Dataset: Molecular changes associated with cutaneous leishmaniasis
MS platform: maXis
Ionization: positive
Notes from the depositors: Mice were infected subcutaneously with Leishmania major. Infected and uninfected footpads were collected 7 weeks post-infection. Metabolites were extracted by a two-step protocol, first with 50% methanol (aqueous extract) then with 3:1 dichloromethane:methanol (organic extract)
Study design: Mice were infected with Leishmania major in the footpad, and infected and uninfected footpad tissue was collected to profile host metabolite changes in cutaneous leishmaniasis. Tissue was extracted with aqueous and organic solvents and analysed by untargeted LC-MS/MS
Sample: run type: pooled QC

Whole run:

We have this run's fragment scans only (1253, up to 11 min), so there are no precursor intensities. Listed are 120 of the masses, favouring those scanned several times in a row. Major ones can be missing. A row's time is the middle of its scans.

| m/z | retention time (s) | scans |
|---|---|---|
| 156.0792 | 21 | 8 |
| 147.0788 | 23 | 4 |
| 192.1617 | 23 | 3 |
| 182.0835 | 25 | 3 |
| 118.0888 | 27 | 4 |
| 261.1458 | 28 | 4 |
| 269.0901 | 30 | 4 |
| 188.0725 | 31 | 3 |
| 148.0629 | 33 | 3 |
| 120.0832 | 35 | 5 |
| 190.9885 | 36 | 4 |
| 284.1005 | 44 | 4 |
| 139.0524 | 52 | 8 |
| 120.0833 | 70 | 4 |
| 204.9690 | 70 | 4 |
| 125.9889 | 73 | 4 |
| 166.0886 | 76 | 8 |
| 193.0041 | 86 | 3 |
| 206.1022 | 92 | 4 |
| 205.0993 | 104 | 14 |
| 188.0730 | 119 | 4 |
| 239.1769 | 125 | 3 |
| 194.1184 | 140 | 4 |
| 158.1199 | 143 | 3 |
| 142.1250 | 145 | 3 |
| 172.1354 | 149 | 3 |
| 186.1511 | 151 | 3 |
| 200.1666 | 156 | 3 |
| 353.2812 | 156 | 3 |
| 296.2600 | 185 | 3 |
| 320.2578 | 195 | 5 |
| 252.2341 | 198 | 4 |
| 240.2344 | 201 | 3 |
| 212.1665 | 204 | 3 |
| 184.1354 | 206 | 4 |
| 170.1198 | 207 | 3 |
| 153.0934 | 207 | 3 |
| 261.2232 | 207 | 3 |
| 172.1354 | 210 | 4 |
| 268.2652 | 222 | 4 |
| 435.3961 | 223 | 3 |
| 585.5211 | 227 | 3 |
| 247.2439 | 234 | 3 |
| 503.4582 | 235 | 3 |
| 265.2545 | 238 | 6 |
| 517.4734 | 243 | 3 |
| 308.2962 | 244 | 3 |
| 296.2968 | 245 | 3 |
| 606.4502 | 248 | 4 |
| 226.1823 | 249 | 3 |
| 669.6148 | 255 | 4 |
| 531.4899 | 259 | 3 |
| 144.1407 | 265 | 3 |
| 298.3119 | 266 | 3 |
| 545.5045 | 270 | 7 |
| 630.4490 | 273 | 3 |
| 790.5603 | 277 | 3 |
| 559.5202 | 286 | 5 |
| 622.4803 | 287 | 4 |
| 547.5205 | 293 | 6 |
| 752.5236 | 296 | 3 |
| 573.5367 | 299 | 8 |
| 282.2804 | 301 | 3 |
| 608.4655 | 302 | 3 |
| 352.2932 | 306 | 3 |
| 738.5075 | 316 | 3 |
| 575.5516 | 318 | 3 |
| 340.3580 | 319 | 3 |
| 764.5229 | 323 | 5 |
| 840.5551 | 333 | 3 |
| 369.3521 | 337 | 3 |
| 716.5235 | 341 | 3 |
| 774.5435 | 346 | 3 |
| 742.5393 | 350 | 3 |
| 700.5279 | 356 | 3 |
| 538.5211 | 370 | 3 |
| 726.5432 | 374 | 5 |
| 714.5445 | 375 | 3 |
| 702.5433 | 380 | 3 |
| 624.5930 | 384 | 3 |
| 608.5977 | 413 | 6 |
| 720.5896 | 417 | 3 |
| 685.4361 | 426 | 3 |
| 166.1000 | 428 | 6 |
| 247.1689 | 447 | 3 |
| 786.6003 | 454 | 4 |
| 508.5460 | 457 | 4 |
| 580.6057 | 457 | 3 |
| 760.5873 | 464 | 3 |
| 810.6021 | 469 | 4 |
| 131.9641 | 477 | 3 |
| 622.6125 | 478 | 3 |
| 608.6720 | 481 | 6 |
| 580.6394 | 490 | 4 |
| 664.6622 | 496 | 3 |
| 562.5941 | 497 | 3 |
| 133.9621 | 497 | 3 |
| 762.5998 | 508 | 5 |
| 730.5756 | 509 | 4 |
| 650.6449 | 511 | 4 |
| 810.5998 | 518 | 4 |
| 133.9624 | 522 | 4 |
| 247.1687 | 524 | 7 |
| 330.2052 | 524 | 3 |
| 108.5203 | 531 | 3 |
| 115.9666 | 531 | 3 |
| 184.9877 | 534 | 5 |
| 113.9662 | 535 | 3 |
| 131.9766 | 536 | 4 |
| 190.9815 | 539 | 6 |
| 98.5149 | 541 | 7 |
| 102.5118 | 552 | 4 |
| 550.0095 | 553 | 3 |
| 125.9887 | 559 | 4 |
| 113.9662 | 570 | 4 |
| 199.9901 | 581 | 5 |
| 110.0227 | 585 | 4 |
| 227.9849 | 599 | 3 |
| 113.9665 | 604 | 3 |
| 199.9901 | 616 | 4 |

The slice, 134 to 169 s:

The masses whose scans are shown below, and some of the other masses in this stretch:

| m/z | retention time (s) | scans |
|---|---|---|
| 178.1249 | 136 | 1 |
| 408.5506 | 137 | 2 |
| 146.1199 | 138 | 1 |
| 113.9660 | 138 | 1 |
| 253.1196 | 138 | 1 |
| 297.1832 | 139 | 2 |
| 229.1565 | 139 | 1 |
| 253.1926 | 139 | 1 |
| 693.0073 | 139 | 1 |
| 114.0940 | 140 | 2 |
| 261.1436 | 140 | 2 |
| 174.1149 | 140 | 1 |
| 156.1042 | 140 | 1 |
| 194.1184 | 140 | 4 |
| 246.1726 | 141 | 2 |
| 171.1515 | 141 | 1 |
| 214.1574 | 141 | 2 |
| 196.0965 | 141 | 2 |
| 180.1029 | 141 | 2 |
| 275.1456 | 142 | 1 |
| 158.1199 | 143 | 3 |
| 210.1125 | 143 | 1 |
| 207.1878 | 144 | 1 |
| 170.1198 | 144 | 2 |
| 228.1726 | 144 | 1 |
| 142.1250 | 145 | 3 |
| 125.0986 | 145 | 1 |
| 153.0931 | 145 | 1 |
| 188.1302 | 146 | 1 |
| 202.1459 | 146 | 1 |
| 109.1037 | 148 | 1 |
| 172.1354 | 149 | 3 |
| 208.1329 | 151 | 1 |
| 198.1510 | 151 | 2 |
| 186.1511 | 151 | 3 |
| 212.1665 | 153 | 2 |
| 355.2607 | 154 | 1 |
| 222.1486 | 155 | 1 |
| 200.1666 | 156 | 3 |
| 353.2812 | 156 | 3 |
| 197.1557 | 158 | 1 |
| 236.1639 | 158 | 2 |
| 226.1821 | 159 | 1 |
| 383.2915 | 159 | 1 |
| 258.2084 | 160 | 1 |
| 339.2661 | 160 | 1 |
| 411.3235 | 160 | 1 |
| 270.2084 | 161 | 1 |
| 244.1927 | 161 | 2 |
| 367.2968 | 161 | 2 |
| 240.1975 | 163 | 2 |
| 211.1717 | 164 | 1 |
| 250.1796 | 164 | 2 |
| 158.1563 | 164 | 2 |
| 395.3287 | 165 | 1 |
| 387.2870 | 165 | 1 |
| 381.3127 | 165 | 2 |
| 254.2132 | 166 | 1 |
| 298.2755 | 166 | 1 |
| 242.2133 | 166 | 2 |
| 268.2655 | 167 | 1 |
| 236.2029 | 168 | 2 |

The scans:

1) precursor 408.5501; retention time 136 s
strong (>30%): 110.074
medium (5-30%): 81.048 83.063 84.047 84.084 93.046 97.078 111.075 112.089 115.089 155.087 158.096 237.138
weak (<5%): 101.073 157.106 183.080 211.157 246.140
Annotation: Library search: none. Formula: undetermined. Fragments with one fitting formula: 158.096 C11H12N+, 155.087 C12H11+.

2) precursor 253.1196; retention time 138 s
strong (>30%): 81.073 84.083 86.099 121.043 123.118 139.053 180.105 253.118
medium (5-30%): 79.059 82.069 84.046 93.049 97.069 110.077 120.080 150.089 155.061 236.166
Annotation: Tentative composition C12H17N2O4+. This spectrum alone may not be enough to confirm it. Some main peaks are unassigned, so the spectrum may be mixed.

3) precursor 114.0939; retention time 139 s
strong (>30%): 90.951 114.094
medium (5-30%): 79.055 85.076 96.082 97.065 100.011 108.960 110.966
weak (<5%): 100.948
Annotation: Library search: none. Formula: undetermined. Fragments with one fitting formula: 96.082 C6H10N+.

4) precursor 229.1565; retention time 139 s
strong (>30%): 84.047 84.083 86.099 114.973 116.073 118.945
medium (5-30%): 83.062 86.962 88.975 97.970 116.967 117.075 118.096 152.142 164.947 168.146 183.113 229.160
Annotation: Tentative composition C11H21N2O3+. This spectrum alone may not be enough to confirm it. Some main peaks are unassigned, so the spectrum may be mixed.

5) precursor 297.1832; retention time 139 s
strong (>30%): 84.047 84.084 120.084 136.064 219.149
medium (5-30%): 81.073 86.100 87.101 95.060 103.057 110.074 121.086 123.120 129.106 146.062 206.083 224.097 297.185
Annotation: Tentative composition C20H25O2+. This spectrum alone may not be enough to confirm it. Some main peaks are unassigned, so the spectrum may be mixed.

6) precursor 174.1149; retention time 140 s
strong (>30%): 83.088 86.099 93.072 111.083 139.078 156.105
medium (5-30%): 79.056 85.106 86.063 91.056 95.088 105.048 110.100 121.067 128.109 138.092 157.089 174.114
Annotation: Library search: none. Formula: undetermined. Precursor loses H2O to 156.105, H2O + NH3 to 139.078, CH2O2 to 128.109, CH2O2 + H2O to 110.100.

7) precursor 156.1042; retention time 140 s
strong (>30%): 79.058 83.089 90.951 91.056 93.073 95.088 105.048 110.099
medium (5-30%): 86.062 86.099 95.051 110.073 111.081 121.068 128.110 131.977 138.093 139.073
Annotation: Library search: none. Formula: undetermined. Precursor loses H2O to 138.093, CO to 128.110, H2O + NH3 to 121.068, CH2O2 to 110.099. Fragments with one fitting formula: 111.081 C7H11O+.

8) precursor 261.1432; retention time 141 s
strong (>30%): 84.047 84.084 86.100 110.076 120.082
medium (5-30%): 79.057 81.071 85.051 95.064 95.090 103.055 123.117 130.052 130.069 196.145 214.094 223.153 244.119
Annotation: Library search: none. Formula: undetermined. Fragments with one fitting formula: 123.117 C9H15+, 120.082 C8H10N+, 103.055 C8H7+, 81.071 C6H9+. Commonly read as 120.082 (phenylalanine immonium), though other structures fit.

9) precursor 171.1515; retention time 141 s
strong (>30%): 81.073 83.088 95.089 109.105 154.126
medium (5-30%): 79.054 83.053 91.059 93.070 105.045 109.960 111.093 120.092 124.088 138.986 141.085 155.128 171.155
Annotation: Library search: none. Formula: undetermined. Precursor loses NH3 to 154.126. Fragments with one fitting formula: 111.093 C6H11N2+.

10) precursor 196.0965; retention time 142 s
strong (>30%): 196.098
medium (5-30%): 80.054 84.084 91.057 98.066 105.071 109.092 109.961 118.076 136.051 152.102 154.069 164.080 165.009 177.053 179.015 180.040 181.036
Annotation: Tentative composition C10H14NO3+. Some main peaks are unassigned, so the spectrum may be mixed.

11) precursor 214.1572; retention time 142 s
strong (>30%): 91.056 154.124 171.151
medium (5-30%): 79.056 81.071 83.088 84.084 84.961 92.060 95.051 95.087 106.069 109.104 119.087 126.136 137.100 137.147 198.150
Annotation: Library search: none. Formula: undetermined. Precursor loses HNCO to 171.151. Fragments with one fitting formula: 81.071 C6H9+, 79.056 C6H7+.

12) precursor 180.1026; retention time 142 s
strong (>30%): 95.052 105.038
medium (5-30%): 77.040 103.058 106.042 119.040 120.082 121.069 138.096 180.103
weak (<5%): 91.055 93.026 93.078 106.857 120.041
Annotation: C10H14NO2+; most likely C10H13NO2 as [M+H]+. No structure assigned. Some main peaks are unassigned, so the spectrum may be mixed.

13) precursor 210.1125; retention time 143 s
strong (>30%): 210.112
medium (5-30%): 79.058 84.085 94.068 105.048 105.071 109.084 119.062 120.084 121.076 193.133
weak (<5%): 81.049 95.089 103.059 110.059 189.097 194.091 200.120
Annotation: Tentative composition C11H16NO3+.

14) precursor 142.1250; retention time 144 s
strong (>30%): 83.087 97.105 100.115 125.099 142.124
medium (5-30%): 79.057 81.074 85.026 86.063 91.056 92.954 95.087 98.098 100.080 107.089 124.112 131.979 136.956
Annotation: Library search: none. Formula: undetermined. Precursor loses NH3 to 125.099, C2H2O to 100.115, CH3NO to 97.105, C4H8 to 86.063. Fragments with one fitting formula: 98.098 C6H12N+.

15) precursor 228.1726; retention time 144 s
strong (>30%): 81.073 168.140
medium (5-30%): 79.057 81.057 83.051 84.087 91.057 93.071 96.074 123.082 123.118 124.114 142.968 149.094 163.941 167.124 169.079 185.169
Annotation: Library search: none. Formula: undetermined. Fragments with one fitting formula: 123.118 C9H15+, 93.071 C7H9+.

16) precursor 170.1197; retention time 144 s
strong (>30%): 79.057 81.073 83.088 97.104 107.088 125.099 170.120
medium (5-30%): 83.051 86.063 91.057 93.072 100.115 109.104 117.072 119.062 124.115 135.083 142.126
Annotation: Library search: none. Formula: undetermined. Precursor loses CO to 142.126, CH3NO to 125.099, CH2O2 to 124.115, C3H9NO2 to 79.057.

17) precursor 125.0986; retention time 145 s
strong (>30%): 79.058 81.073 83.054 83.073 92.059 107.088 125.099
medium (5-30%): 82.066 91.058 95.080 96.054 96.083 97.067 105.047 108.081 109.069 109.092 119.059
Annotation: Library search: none. Formula: undetermined. Precursor loses H2O to 107.088, C2H4 to 97.067, C2H6O to 79.058.

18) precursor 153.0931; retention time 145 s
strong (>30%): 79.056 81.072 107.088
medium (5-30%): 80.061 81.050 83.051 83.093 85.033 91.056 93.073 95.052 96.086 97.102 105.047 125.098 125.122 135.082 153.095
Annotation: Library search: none. Formula: undetermined. Precursor loses H2O to 135.082, CO to 125.098, CH2O2 to 107.088, C2H4O2 to 93.073. Fragments with one fitting formula: 97.102 C7H13+.

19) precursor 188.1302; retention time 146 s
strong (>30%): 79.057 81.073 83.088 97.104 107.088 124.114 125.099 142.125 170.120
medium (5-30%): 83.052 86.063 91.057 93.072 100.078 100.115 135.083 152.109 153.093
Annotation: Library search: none. Formula: undetermined. Precursor loses H2O to 170.120, H2O + NH3 to 153.093, CH2O2 to 142.125, CH2O2 + H2O to 124.114.

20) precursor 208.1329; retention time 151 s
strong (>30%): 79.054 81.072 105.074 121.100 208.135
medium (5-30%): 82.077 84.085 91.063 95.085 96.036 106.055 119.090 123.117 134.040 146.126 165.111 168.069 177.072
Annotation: The ion is C12H18NO2+. Some main peaks are unassigned, so the spectrum may be mixed.

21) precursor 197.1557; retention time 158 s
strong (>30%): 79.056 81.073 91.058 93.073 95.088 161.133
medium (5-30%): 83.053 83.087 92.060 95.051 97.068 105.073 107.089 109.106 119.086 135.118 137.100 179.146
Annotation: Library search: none. Formula: undetermined. Precursor loses H2O to 179.146. Fragments with one fitting formula: 135.118 C10H15+.

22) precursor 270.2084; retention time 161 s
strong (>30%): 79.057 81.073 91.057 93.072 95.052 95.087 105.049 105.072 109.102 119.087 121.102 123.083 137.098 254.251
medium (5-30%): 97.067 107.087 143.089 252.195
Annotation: Tentative composition C15H28NO3+. A better scan would help confirm this. Some main peaks are unassigned, so the spectrum may be mixed.

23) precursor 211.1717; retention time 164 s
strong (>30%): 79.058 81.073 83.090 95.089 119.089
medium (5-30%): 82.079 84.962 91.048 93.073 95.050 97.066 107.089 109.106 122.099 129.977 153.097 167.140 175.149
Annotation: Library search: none. Formula: undetermined. Fragments with one fitting formula: 97.066 C6H9O+, 95.050 C6H7O+.

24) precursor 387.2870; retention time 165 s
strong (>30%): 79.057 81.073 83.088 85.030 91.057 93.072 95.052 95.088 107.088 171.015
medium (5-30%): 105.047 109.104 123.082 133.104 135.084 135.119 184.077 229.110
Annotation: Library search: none. Formula: undetermined. Fragments with one fitting formula: 123.082 C8H11O+.

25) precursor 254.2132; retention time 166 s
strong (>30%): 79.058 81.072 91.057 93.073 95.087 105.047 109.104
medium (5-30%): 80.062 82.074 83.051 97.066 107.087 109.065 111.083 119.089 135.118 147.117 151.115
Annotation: Tentative composition C15H28NO2+. A better scan would help confirm this. Some main peaks are unassigned, so the spectrum may be mixed.

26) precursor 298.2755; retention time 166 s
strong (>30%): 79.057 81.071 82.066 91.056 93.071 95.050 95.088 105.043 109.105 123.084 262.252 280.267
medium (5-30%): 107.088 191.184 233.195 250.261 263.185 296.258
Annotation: Tentative composition C18H36NO2+. Some main peaks are unassigned, so the spectrum may be mixed.

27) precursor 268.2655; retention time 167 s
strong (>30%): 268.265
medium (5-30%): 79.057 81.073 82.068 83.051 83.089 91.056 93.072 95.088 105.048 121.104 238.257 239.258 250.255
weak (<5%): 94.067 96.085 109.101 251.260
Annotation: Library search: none. Formula: undetermined. Precursor loses H2O to 250.255, CH2O to 238.257. Fragments with one fitting formula: 109.101 C8H13+.

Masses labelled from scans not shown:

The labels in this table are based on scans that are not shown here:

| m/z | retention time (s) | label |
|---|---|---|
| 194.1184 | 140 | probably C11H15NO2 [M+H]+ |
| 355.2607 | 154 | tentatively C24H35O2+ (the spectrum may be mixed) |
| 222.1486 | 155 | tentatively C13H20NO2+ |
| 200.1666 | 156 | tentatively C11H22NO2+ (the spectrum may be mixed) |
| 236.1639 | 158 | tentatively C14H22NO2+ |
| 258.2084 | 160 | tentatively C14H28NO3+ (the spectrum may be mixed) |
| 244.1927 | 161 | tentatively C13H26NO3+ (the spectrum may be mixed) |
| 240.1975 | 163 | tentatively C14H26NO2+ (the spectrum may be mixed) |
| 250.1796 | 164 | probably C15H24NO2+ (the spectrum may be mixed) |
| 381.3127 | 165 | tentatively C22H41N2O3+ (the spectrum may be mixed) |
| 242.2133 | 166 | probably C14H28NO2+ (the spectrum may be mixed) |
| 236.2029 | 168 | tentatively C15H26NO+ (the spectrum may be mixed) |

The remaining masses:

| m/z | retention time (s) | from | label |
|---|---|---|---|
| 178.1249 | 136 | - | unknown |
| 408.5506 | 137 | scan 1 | unknown |
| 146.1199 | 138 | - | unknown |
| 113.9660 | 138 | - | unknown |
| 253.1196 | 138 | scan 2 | tentatively C12H17N2O4+ (the spectrum may be mixed) |
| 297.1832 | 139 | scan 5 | tentatively C20H25O2+ (the spectrum may be mixed) |
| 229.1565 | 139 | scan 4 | tentatively C11H21N2O3+ (the spectrum may be mixed) |
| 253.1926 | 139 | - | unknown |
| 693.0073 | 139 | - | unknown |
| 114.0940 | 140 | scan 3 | unknown |
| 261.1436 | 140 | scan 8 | unknown |
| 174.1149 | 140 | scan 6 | unknown |
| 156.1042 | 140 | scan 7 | unknown |
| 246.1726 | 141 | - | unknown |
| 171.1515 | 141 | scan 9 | unknown |
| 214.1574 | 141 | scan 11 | unknown |
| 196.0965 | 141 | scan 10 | tentatively C10H14NO3+ (the spectrum may be mixed) |
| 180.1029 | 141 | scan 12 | probably C10H13NO2 [M+H]+ (the spectrum may be mixed) |
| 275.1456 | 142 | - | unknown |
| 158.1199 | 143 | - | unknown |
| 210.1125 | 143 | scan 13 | tentatively C11H16NO3+ |
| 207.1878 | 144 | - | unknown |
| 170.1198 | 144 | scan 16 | unknown |
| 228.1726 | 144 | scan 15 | unknown |
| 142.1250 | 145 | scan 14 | unknown |
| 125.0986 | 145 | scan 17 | unknown |
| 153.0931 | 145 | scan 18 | unknown |
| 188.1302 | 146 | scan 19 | unknown |
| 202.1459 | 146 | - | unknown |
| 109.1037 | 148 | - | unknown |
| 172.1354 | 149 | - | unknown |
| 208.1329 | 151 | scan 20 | probably C12H18NO2+ (the spectrum may be mixed) |
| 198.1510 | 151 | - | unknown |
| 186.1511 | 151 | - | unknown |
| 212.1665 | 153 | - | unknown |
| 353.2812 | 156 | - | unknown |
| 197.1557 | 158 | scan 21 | unknown |
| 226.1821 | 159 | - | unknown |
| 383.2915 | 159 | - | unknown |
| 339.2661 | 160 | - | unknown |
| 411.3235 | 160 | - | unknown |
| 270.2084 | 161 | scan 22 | tentatively C15H28NO3+ (the spectrum may be mixed) |
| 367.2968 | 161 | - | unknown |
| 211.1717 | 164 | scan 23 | unknown |
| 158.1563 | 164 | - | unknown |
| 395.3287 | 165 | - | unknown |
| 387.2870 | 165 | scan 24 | unknown |
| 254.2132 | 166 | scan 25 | tentatively C15H28NO2+ (the spectrum may be mixed) |
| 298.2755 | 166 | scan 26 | tentatively C18H36NO2+ (the spectrum may be mixed) |
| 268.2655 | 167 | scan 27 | unknown |